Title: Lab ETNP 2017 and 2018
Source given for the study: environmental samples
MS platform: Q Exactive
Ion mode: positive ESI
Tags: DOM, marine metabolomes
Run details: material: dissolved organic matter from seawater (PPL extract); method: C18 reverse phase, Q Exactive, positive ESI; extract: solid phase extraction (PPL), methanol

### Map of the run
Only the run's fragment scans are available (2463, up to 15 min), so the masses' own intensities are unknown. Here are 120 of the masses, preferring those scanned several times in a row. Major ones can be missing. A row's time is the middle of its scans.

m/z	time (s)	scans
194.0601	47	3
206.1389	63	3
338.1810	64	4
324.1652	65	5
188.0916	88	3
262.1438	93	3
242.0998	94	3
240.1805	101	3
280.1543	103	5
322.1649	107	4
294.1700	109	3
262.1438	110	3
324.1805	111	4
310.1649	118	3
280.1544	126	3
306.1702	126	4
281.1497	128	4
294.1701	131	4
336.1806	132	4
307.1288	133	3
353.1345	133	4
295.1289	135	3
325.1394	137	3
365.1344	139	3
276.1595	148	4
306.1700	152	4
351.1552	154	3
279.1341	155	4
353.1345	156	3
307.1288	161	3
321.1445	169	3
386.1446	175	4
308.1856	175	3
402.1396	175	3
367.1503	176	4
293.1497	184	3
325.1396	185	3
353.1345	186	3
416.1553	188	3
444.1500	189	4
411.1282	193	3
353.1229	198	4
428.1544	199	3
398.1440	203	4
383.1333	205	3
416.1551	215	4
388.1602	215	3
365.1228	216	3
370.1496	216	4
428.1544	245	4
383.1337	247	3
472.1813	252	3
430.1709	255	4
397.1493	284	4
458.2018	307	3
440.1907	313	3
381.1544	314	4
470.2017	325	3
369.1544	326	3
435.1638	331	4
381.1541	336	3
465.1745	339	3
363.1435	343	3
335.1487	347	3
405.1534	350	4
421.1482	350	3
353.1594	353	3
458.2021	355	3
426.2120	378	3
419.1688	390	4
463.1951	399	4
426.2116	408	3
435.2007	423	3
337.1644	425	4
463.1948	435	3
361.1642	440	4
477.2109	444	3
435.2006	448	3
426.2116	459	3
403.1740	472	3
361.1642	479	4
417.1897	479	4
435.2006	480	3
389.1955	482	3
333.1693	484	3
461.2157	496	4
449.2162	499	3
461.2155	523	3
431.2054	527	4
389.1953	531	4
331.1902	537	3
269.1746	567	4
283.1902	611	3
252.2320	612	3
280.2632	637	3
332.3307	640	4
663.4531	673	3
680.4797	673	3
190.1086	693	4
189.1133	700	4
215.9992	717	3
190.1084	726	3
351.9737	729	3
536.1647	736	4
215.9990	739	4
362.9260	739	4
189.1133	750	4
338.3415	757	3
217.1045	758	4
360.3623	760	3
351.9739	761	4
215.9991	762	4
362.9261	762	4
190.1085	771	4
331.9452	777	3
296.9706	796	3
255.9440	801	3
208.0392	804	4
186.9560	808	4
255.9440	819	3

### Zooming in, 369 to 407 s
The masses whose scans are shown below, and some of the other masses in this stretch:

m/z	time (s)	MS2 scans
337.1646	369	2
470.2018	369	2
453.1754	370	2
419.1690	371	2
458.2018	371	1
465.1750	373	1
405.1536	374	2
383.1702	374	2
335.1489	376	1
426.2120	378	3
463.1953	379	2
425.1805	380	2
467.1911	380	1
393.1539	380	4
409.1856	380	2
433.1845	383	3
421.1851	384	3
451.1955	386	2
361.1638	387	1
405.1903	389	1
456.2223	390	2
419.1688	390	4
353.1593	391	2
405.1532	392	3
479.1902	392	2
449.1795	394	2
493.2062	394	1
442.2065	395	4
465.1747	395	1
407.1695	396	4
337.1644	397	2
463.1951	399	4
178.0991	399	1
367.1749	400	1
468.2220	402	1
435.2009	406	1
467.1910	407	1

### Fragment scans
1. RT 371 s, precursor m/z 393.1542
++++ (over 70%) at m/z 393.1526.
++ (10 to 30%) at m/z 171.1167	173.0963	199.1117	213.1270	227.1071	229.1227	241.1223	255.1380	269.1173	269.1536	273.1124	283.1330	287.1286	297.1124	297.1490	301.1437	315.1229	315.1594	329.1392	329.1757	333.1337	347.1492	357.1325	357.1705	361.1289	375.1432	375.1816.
Likely formula C20H24O8 ([M+H]+, ion C20H25O8+). (p = 0.90).
Assigned peaks:
171.1167 C13H15+
173.0963 C12H13O+
199.1117 C14H15O+
213.1270 C15H17O+
227.1071 C15H15O2+
229.1227 C15H17O2+
241.1223 C16H17O2+
255.1380 C17H19O2+
269.1173 C17H17O3+
269.1536 C18H21O2+
273.1124 C16H17O4+
283.1330 C18H19O3+
287.1286 C17H19O4+
297.1124 C18H17O4+
297.1490 C19H21O3+ (CH4O5 lost)
301.1437 C18H21O4+ (C2H4O4 lost)
315.1229 C18H19O5+ (C2H6O3 lost)
315.1594 C19H23O4+ (CH2O4 lost)
329.1392 C19H21O5+ (CH2O2 + H2O lost)
333.1337 C18H21O6+ (C2H4O2 lost)
347.1492 C19H23O6+ (CH2O2 lost)
357.1325 C20H21O6+ (2 H2O lost)
361.1289 C19H21O7+ (CH4O lost)
375.1432 C20H23O7+ (H2O lost)
393.1526 C20H25O8+ (precursor)

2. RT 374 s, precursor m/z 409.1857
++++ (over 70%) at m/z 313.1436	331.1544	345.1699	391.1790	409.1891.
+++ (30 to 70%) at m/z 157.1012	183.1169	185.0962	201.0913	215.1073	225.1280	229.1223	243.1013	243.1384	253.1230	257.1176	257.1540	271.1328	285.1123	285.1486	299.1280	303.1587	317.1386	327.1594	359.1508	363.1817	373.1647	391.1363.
Likely formula C21H28O8 ([M+H]+, ion C21H29O8+). (p = 0.96).
Assigned peaks:
157.1012 C12H13+
183.1169 C14H15+
185.0962 C13H13O+
201.0913 C13H13O2+
215.1073 C14H15O2+
225.1280 C16H17O+
229.1223 C15H17O2+
243.1013 C15H15O3+
243.1384 C16H19O2+
257.1176 C16H17O3+
257.1540 C17H21O2+
271.1328 C17H19O3+
285.1486 C18H21O3+
299.1280 C18H19O4+
303.1587 C18H23O4+
313.1436 C19H21O4+
317.1386 C18H21O5+ (C3H8O3 lost)
327.1594 C20H23O4+
331.1544 C19H23O5+ (C2H6O3 lost)
345.1699 C20H25O5+ (CH2O2 + H2O lost)
373.1647 C21H25O6+ (2 H2O lost)
409.1891 C21H29O8+ (precursor)

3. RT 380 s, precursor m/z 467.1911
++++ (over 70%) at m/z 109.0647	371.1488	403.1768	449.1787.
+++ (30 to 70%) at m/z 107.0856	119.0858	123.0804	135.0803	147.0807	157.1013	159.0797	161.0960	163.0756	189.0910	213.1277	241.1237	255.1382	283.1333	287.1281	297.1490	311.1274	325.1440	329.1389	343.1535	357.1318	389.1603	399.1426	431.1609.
The ion is C23H31O10+. (p = 0.90).
Assigned peaks:
107.0856 C8H11+
109.0647 C7H9O+
119.0858 C9H11+
123.0804 C8H11O+
135.0803 C9H11O+
147.0807 C10H11O+
157.1013 C12H13+
159.0797 C11H11O+
161.0960 C11H13O+
163.0756 C10H11O2+
189.0910 C12H13O2+
213.1277 C15H17O+
255.1382 C17H19O2+
283.1333 C18H19O3+
287.1281 C17H19O4+
297.1490 C19H21O3+
325.1440 C20H21O4+
329.1389 C19H21O5+
343.1535 C20H23O5+
371.1488 C21H23O6+
389.1603 C21H25O7+ (C2H6O3 lost)
399.1426 C22H23O7+

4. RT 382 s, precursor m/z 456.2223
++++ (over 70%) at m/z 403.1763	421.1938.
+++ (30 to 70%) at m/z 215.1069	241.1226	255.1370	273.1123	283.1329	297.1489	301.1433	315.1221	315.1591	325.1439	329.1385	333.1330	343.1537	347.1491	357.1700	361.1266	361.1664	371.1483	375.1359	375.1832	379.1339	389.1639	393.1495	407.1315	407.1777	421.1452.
The ion is C22H34NO9+. A better scan would help confirm this.

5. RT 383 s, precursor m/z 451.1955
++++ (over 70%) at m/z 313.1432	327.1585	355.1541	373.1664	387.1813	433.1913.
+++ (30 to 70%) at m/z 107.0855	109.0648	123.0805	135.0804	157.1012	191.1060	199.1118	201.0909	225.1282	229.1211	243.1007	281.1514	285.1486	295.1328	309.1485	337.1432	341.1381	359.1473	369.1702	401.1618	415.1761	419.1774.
Likely formula C23H30O9 ([M+H]+, ion C23H31O9+). (p = 0.76).
Assigned peaks:
107.0855 C8H11+
109.0648 C7H9O+
123.0805 C8H11O+
135.0804 C9H11O+
157.1012 C12H13+
191.1060 C12H15O2+
199.1118 C14H15O+
201.0909 C13H13O2+
225.1282 C16H17O+
243.1007 C15H15O3+
285.1486 C18H21O3+
309.1485 C20H21O3+
313.1432 C19H21O4+
327.1585 C20H23O4+
337.1432 C21H21O4+
341.1381 C20H21O5+
355.1541 C21H23O5+
369.1702 C22H25O5+
387.1813 C22H27O6+ (CH2O2 + H2O lost)
415.1761 C23H27O7+ (2 H2O lost)

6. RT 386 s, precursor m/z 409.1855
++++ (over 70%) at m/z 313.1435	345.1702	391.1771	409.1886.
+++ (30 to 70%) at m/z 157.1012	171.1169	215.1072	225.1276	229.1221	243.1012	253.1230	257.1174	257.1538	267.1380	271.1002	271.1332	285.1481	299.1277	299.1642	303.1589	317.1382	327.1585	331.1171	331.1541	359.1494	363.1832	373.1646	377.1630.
Likely formula C21H28O8 ([M+H]+, ion C21H29O8+). (p = 0.94).
Assigned peaks:
157.1012 C12H13+
171.1169 C13H15+
215.1072 C14H15O2+
225.1276 C16H17O+
229.1221 C15H17O2+
243.1012 C15H15O3+
257.1174 C16H17O3+
257.1538 C17H21O2+
267.1380 C18H19O2+
271.1332 C17H19O3+
285.1481 C18H21O3+
299.1277 C18H19O4+
299.1642 C19H23O3+
303.1589 C18H23O4+
313.1435 C19H21O4+
317.1382 C18H21O5+ (C3H8O3 lost)
327.1585 C20H23O4+
331.1171 C18H19O6+
331.1541 C19H23O5+ (C2H6O3 lost)
345.1702 C20H25O5+ (CH2O2 + H2O lost)
359.1494 C20H23O6+
373.1646 C21H25O6+ (2 H2O lost)
409.1886 C21H29O8+ (precursor)

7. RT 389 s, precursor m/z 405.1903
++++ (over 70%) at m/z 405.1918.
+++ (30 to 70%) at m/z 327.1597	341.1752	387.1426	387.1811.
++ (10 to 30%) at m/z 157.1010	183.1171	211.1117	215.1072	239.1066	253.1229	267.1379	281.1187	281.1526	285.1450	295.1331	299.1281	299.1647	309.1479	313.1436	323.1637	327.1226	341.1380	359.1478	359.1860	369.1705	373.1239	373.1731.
Likely formula C22H28O7 ([M+H]+, ion C22H29O7+). (p = 0.85).
Assigned peaks:
157.1010 C12H13+
183.1171 C14H15+
211.1117 C15H15O+
215.1072 C14H15O2+
239.1066 C16H15O2+
253.1229 C17H17O2+
267.1379 C18H19O2+
281.1526 C19H21O2+
295.1331 C19H19O3+
299.1281 C18H19O4+
299.1647 C19H23O3+
309.1479 C20H21O3+
313.1436 C19H21O4+ (C3H8O3 lost)
323.1637 C21H23O3+
327.1226 C19H19O5+
327.1597 C20H23O4+ (C2H6O3 lost)
341.1380 C20H21O5+
341.1752 C21H25O4+ (CH2O2 + H2O lost)
359.1860 C21H27O5+ (CH2O2 lost)
369.1705 C22H25O5+ (2 H2O lost)
387.1811 C22H27O6+ (H2O lost)
405.1918 C22H29O7+ (precursor)

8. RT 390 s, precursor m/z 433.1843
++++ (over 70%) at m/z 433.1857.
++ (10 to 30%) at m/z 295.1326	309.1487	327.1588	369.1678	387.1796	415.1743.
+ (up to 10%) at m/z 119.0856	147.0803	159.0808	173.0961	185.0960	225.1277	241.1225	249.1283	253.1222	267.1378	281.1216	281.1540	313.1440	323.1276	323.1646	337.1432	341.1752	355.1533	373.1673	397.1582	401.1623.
The ion is C23H29O8+. A better scan would help confirm this. (p = 0.94).
Assigned peaks:
119.0856 C9H11+
147.0803 C10H11O+
159.0808 C11H11O+
173.0961 C12H13O+
185.0960 C13H13O+
225.1277 C16H17O+
241.1225 C16H17O2+
249.1283 C18H17O+
253.1222 C17H17O2+
267.1378 C18H19O2+
281.1540 C19H21O2+
295.1326 C19H19O3+
309.1487 C20H21O3+
313.1440 C19H21O4+
323.1276 C20H19O4+
323.1646 C21H23O3+
327.1588 C20H23O4+
337.1432 C21H21O4+
341.1752 C21H25O4+ (C2H4O4 lost)
355.1533 C21H23O5+ (C2H6O3 lost)
387.1796 C22H27O6+ (CH2O2 lost)
415.1743 C23H27O7+ (H2O lost)
433.1857 C23H29O8+ (precursor)

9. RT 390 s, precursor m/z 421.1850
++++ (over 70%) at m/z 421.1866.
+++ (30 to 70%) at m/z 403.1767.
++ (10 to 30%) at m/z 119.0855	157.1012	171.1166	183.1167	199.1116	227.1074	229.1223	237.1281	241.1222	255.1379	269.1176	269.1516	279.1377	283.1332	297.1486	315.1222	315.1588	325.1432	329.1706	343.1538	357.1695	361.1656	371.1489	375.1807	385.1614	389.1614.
Likely formula C22H28O8 ([M+H]+, ion C22H29O8+). (p = 0.91).
Assigned peaks:
119.0855 C9H11+
157.1012 C12H13+
171.1166 C13H15+
183.1167 C14H15+
199.1116 C14H15O+
227.1074 C15H15O2+
229.1223 C15H17O2+
237.1281 C17H17O+
241.1222 C16H17O2+
255.1379 C17H19O2+
269.1176 C17H17O3+
279.1377 C19H19O2+
283.1332 C18H19O3+
297.1486 C19H21O3+
315.1222 C18H19O5+
315.1588 C19H23O4+
325.1432 C20H21O4+
343.1538 C20H23O5+ (C2H6O3 lost)
357.1695 C21H25O5+ (CH2O2 + H2O lost)
371.1489 C21H23O6+
375.1807 C21H27O6+ (CH2O2 lost)
421.1866 C22H29O8+ (precursor)

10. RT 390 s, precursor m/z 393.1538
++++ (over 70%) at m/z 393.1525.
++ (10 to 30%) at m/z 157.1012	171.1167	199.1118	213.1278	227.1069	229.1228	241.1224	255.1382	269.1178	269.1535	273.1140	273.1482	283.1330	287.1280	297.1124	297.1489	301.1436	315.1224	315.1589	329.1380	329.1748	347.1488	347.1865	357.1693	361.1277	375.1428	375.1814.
Best ion formula, uncertain: C20H25O8+. (p = 0.90).
Assigned peaks:
157.1012 C12H13+
171.1167 C13H15+
199.1118 C14H15O+
213.1278 C15H17O+
227.1069 C15H15O2+
229.1228 C15H17O2+
241.1224 C16H17O2+
255.1382 C17H19O2+
269.1178 C17H17O3+
269.1535 C18H21O2+
273.1482 C17H21O3+
283.1330 C18H19O3+
287.1280 C17H19O4+
297.1124 C18H17O4+
297.1489 C19H21O3+ (CH4O5 lost)
301.1436 C18H21O4+ (C2H4O4 lost)
315.1224 C18H19O5+ (C2H6O3 lost)
315.1589 C19H23O4+ (CH2O4 lost)
329.1380 C19H21O5+ (CH2O2 + H2O lost)
347.1488 C19H23O6+ (CH2O2 lost)
361.1277 C19H21O7+ (CH4O lost)
375.1428 C20H23O7+ (H2O lost)
393.1525 C20H25O8+ (precursor)

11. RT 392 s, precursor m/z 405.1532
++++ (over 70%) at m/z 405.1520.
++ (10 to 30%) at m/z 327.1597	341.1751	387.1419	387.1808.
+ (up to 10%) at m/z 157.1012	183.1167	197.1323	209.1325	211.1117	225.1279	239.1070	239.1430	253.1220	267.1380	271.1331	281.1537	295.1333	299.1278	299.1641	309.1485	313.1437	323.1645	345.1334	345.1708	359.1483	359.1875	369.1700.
Best ion formula, uncertain: C21H25O8+. Another ion of the same compound would help confirm this. (p = 0.62).
Assigned peaks:
157.1012 C12H13+
183.1167 C14H15+
197.1323 C15H17+
209.1325 C16H17+
211.1117 C15H15O+
225.1279 C16H17O+
239.1070 C16H15O2+
239.1430 C17H19O+
253.1220 C17H17O2+
267.1380 C18H19O2+
271.1331 C17H19O3+
281.1537 C19H21O2+
295.1333 C19H19O3+
299.1278 C18H19O4+
299.1641 C19H23O3+
309.1485 C20H21O3+ (CH4O5 lost)
313.1437 C19H21O4+ (C2H4O4 lost)
327.1597 C20H23O4+ (CH2O4 lost)
345.1334 C19H21O6+ (C2H4O2 lost)
359.1483 C20H23O6+ (CH2O2 lost)
405.1520 C21H25O8+ (precursor)

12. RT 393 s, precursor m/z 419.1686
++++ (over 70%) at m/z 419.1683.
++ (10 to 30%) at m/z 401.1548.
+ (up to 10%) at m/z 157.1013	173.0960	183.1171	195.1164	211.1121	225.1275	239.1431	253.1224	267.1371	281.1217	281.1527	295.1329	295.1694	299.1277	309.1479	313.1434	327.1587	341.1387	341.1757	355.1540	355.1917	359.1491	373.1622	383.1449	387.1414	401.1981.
Likely metal adduct ion. (p = 0.69)

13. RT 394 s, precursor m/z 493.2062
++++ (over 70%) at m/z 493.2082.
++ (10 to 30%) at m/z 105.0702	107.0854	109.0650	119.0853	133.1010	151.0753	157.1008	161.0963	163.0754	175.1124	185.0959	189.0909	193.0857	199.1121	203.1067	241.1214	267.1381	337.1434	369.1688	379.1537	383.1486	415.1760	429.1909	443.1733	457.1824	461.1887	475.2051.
Best ion formula, uncertain: C25H33O10+. (p = 0.57).
Assigned peaks:
105.0702 C8H9+
107.0854 C8H11+
109.0650 C7H9O+
119.0853 C9H11+
133.1010 C10H13+
151.0753 C9H11O2+
157.1008 C12H13+
161.0963 C11H13O+
163.0754 C10H11O2+
175.1124 C12H15O+
185.0959 C13H13O+
189.0909 C12H13O2+
193.0857 C11H13O3+
199.1121 C14H15O+
203.1067 C13H15O2+
241.1214 C16H17O2+
267.1381 C18H19O2+
369.1688 C22H25O5+
379.1537 C23H23O5+
383.1486 C22H23O6+
415.1760 C23H27O7+ (C2H6O3 lost)
429.1909 C24H29O7+ (CH2O2 + H2O lost)
493.2082 C25H33O10+ (precursor)

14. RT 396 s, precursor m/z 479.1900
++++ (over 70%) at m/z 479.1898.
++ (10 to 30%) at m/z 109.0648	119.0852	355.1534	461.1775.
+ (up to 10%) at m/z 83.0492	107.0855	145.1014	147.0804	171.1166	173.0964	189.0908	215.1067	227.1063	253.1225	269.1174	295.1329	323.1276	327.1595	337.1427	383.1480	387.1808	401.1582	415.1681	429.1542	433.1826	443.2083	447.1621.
Best ion formula, uncertain: C24H31O10+. A better scan would help confirm this. (p = 0.79).
Assigned peaks:
83.0492 C5H7O+
107.0855 C8H11+
109.0648 C7H9O+
119.0852 C9H11+
145.1014 C11H13+
147.0804 C10H11O+
171.1166 C13H15+
173.0964 C12H13O+
189.0908 C12H13O2+
215.1067 C14H15O2+
227.1063 C15H15O2+
253.1225 C17H17O2+
269.1174 C17H17O3+
295.1329 C19H19O3+
327.1595 C20H23O4+
337.1427 C21H21O4+
355.1534 C21H23O5+
383.1480 C22H23O6+
387.1808 C22H27O6+ (C2H4O4 lost)
429.1542 C23H25O8+
479.1898 C24H31O10+ (precursor)

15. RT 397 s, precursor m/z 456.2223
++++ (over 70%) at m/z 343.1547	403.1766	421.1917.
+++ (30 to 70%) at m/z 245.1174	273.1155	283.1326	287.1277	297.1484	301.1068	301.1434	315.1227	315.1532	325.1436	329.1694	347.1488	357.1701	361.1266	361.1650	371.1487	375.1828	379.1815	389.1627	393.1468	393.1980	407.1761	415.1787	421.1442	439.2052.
The ion is C22H34NO9+. A better scan would help confirm this.

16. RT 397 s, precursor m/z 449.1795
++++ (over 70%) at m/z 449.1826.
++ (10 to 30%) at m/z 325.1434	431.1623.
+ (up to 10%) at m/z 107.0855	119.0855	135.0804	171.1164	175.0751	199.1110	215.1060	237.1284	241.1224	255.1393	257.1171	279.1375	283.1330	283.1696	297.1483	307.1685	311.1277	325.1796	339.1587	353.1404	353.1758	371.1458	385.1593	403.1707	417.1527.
Best ion formula, uncertain: C23H29O9+. A better scan would help confirm this. (p = 0.85).
Assigned peaks:
107.0855 C8H11+
119.0855 C9H11+
135.0804 C9H11O+
171.1164 C13H15+
175.0751 C11H11O2+
199.1110 C14H15O+
215.1060 C14H15O2+
237.1284 C17H17O+
241.1224 C16H17O2+
257.1171 C16H17O3+
279.1375 C19H19O2+
283.1330 C18H19O3+
283.1696 C19H23O2+
297.1483 C19H21O3+
307.1685 C21H23O2+
311.1277 C19H19O4+
325.1434 C20H21O4+
325.1796 C21H25O3+
339.1587 C21H23O4+
449.1826 C23H29O9+ (precursor)

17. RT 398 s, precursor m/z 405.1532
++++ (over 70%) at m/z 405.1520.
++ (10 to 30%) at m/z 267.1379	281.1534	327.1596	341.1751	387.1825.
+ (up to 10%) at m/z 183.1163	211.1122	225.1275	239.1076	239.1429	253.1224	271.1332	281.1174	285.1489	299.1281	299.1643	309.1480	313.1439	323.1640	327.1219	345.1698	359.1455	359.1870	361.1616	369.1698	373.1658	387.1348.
Best ion formula, uncertain: C21H25O8+. May be an in-source fragment. (p = 0.65).
Assigned peaks:
183.1163 C14H15+
211.1122 C15H15O+
225.1275 C16H17O+
239.1076 C16H15O2+
239.1429 C17H19O+
253.1224 C17H17O2+
267.1379 C18H19O2+
271.1332 C17H19O3+
281.1174 C18H17O3+
281.1534 C19H21O2+
285.1489 C18H21O3+
299.1281 C18H19O4+
299.1643 C19H23O3+
309.1480 C20H21O3+ (CH4O5 lost)
313.1439 C19H21O4+ (C2H4O4 lost)
327.1219 C19H19O5+ (C2H6O3 lost)
327.1596 C20H23O4+ (CH2O4 lost)
405.1520 C21H25O8+ (precursor)

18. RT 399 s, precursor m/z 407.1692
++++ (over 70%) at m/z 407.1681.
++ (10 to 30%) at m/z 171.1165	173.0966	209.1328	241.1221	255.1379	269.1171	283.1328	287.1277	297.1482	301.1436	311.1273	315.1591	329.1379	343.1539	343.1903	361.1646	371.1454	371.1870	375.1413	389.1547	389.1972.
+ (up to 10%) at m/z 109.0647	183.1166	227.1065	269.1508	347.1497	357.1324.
Likely formula C21H26O8 ([M+H]+, ion C21H27O8+). (p = 0.76).
Assigned peaks:
109.0647 C7H9O+
171.1165 C13H15+
173.0966 C12H13O+
183.1166 C14H15+
209.1328 C16H17+
227.1065 C15H15O2+
241.1221 C16H17O2+
255.1379 C17H19O2+
269.1171 C17H17O3+
283.1328 C18H19O3+
287.1277 C17H19O4+
297.1482 C19H21O3+
301.1436 C18H21O4+
311.1273 C19H19O4+
315.1591 C19H23O4+ (C2H4O4 lost)
329.1379 C19H21O5+ (C2H6O3 lost)
343.1539 C20H23O5+ (CH2O2 + H2O lost)
347.1497 C19H23O6+ (C2H4O2 lost)
357.1324 C20H21O6+
361.1646 C20H25O6+ (CH2O2 lost)
407.1681 C21H27O8+ (precursor)

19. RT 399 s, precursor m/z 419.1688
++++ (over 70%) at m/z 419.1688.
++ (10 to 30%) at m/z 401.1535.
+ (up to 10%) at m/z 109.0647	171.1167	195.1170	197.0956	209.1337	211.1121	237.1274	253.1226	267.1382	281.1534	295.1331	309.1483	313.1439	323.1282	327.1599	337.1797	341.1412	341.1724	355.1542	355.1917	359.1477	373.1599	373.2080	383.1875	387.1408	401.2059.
The ion is C22H27O8+. A better scan would help confirm this. (p = 0.90).
Assigned peaks:
109.0647 C7H9O+
171.1167 C13H15+
195.1170 C15H15+
197.0956 C14H13O+
211.1121 C15H15O+
237.1274 C17H17O+
253.1226 C17H17O2+
267.1382 C18H19O2+
281.1534 C19H21O2+
295.1331 C19H19O3+
309.1483 C20H21O3+
313.1439 C19H21O4+
323.1282 C20H19O4+
327.1599 C20H23O4+ (C2H4O4 lost)
355.1542 C21H23O5+ (CH2O2 + H2O lost)
419.1688 C22H27O8+ (precursor)

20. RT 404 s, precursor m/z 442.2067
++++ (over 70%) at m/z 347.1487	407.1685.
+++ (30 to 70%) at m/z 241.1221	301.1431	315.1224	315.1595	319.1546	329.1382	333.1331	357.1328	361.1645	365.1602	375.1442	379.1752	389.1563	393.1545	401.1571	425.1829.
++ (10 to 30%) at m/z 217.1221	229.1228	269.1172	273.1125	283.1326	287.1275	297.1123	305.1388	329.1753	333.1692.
Likely formula C21H28O9 ([M+NH4]+, ion C21H32NO9+). (p = 0.96).
Assigned peaks:
217.1221 C14H17O2+
229.1228 C15H17O2+
241.1221 C16H17O2+
283.1326 C18H19O3+
297.1123 C18H17O4+
301.1431 C18H21O4+
305.1388 C17H21O5+
315.1224 C18H19O5+
315.1595 C19H23O4+
319.1546 C18H23O5+
329.1382 C19H21O5+
329.1753 C20H25O4+
333.1331 C18H21O6+
333.1692 C19H25O5+
347.1487 C19H23O6+
357.1328 C20H21O6+
361.1645 C20H25O6+
365.1602 C19H25O7+ (C2H7NO2 lost)
375.1442 C20H23O7+
379.1752 C20H27O7+ (CH5NO2 lost)
393.1545 C20H25O8+

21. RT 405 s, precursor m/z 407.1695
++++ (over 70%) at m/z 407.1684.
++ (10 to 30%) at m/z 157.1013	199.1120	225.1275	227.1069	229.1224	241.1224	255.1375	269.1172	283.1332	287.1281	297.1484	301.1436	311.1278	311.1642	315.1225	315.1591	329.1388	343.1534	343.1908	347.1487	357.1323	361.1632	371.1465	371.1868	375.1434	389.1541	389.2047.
Likely formula C21H26O8 ([M+H]+, ion C21H27O8+). (p = 0.87).
Assigned peaks:
157.1013 C12H13+
199.1120 C14H15O+
225.1275 C16H17O+
227.1069 C15H15O2+
229.1224 C15H17O2+
241.1224 C16H17O2+
255.1375 C17H19O2+
269.1172 C17H17O3+
283.1332 C18H19O3+
287.1281 C17H19O4+
297.1484 C19H21O3+
301.1436 C18H21O4+
311.1278 C19H19O4+
311.1642 C20H23O3+ (CH4O5 lost)
315.1225 C18H19O5+ (C3H8O3 lost)
315.1591 C19H23O4+ (C2H4O4 lost)
329.1388 C19H21O5+ (C2H6O3 lost)
343.1534 C20H23O5+ (CH2O2 + H2O lost)
347.1487 C19H23O6+ (C2H4O2 lost)
357.1323 C20H21O6+
375.1434 C20H23O7+ (CH4O lost)
407.1684 C21H27O8+ (precursor)

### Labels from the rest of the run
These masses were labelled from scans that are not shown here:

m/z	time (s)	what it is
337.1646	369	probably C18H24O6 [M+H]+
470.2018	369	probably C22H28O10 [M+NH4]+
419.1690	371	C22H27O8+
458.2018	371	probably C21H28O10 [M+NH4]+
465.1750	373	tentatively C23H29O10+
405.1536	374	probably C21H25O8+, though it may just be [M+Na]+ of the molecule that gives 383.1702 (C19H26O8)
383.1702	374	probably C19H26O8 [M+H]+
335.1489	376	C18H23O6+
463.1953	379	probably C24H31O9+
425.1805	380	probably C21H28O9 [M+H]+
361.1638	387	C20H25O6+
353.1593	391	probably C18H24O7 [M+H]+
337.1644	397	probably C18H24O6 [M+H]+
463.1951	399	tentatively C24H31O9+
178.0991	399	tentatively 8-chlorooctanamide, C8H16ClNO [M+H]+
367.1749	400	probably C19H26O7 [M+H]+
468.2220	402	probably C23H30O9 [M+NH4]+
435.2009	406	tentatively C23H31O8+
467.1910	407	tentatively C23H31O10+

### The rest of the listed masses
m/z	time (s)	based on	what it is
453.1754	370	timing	probably [M+H]+ of the molecule that gives 470.2018 (C22H28O10)
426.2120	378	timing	probably [M+NH4]+ of the molecule that gives 409.1856 (C21H28O8)
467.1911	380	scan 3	C23H31O10+
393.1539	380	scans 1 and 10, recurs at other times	probably C20H24O8 [M+H]+ (perhaps background, or a peak's tail)
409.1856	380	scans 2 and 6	probably C21H28O8 [M+H]+
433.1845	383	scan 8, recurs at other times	probably C23H29O8+ (perhaps background, or a peak's tail)
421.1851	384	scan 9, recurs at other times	probably C22H28O8 [M+H]+ (perhaps background, or a peak's tail)
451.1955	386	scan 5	probably C23H30O9 [M+H]+
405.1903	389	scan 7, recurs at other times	probably C22H28O7 [M+H]+ (perhaps background, or a peak's tail)
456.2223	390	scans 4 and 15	probably C22H34NO9+
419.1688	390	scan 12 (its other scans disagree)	probably a metal adduct ion
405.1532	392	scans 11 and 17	tentatively C21H25O8+
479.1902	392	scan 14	tentatively C24H31O10+
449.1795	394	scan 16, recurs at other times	tentatively C23H29O9+ (perhaps background, or a peak's tail)
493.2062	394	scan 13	tentatively C25H33O10+
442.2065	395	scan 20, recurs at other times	probably C21H28O9 [M+NH4]+ (perhaps background, or a peak's tail)
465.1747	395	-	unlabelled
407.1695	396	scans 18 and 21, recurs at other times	probably C21H26O8 [M+H]+ (perhaps background, or a peak's tail)

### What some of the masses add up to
- At 369 s, 2 masses probably come from one molecule, C22H28O10: 470.2018 [M+NH4]+ and 453.1754 [M+H]+.
- At 380 s, 2 masses probably come from one molecule, C21H28O8: 409.1856 [M+H]+ and 426.2120 [M+NH4]+.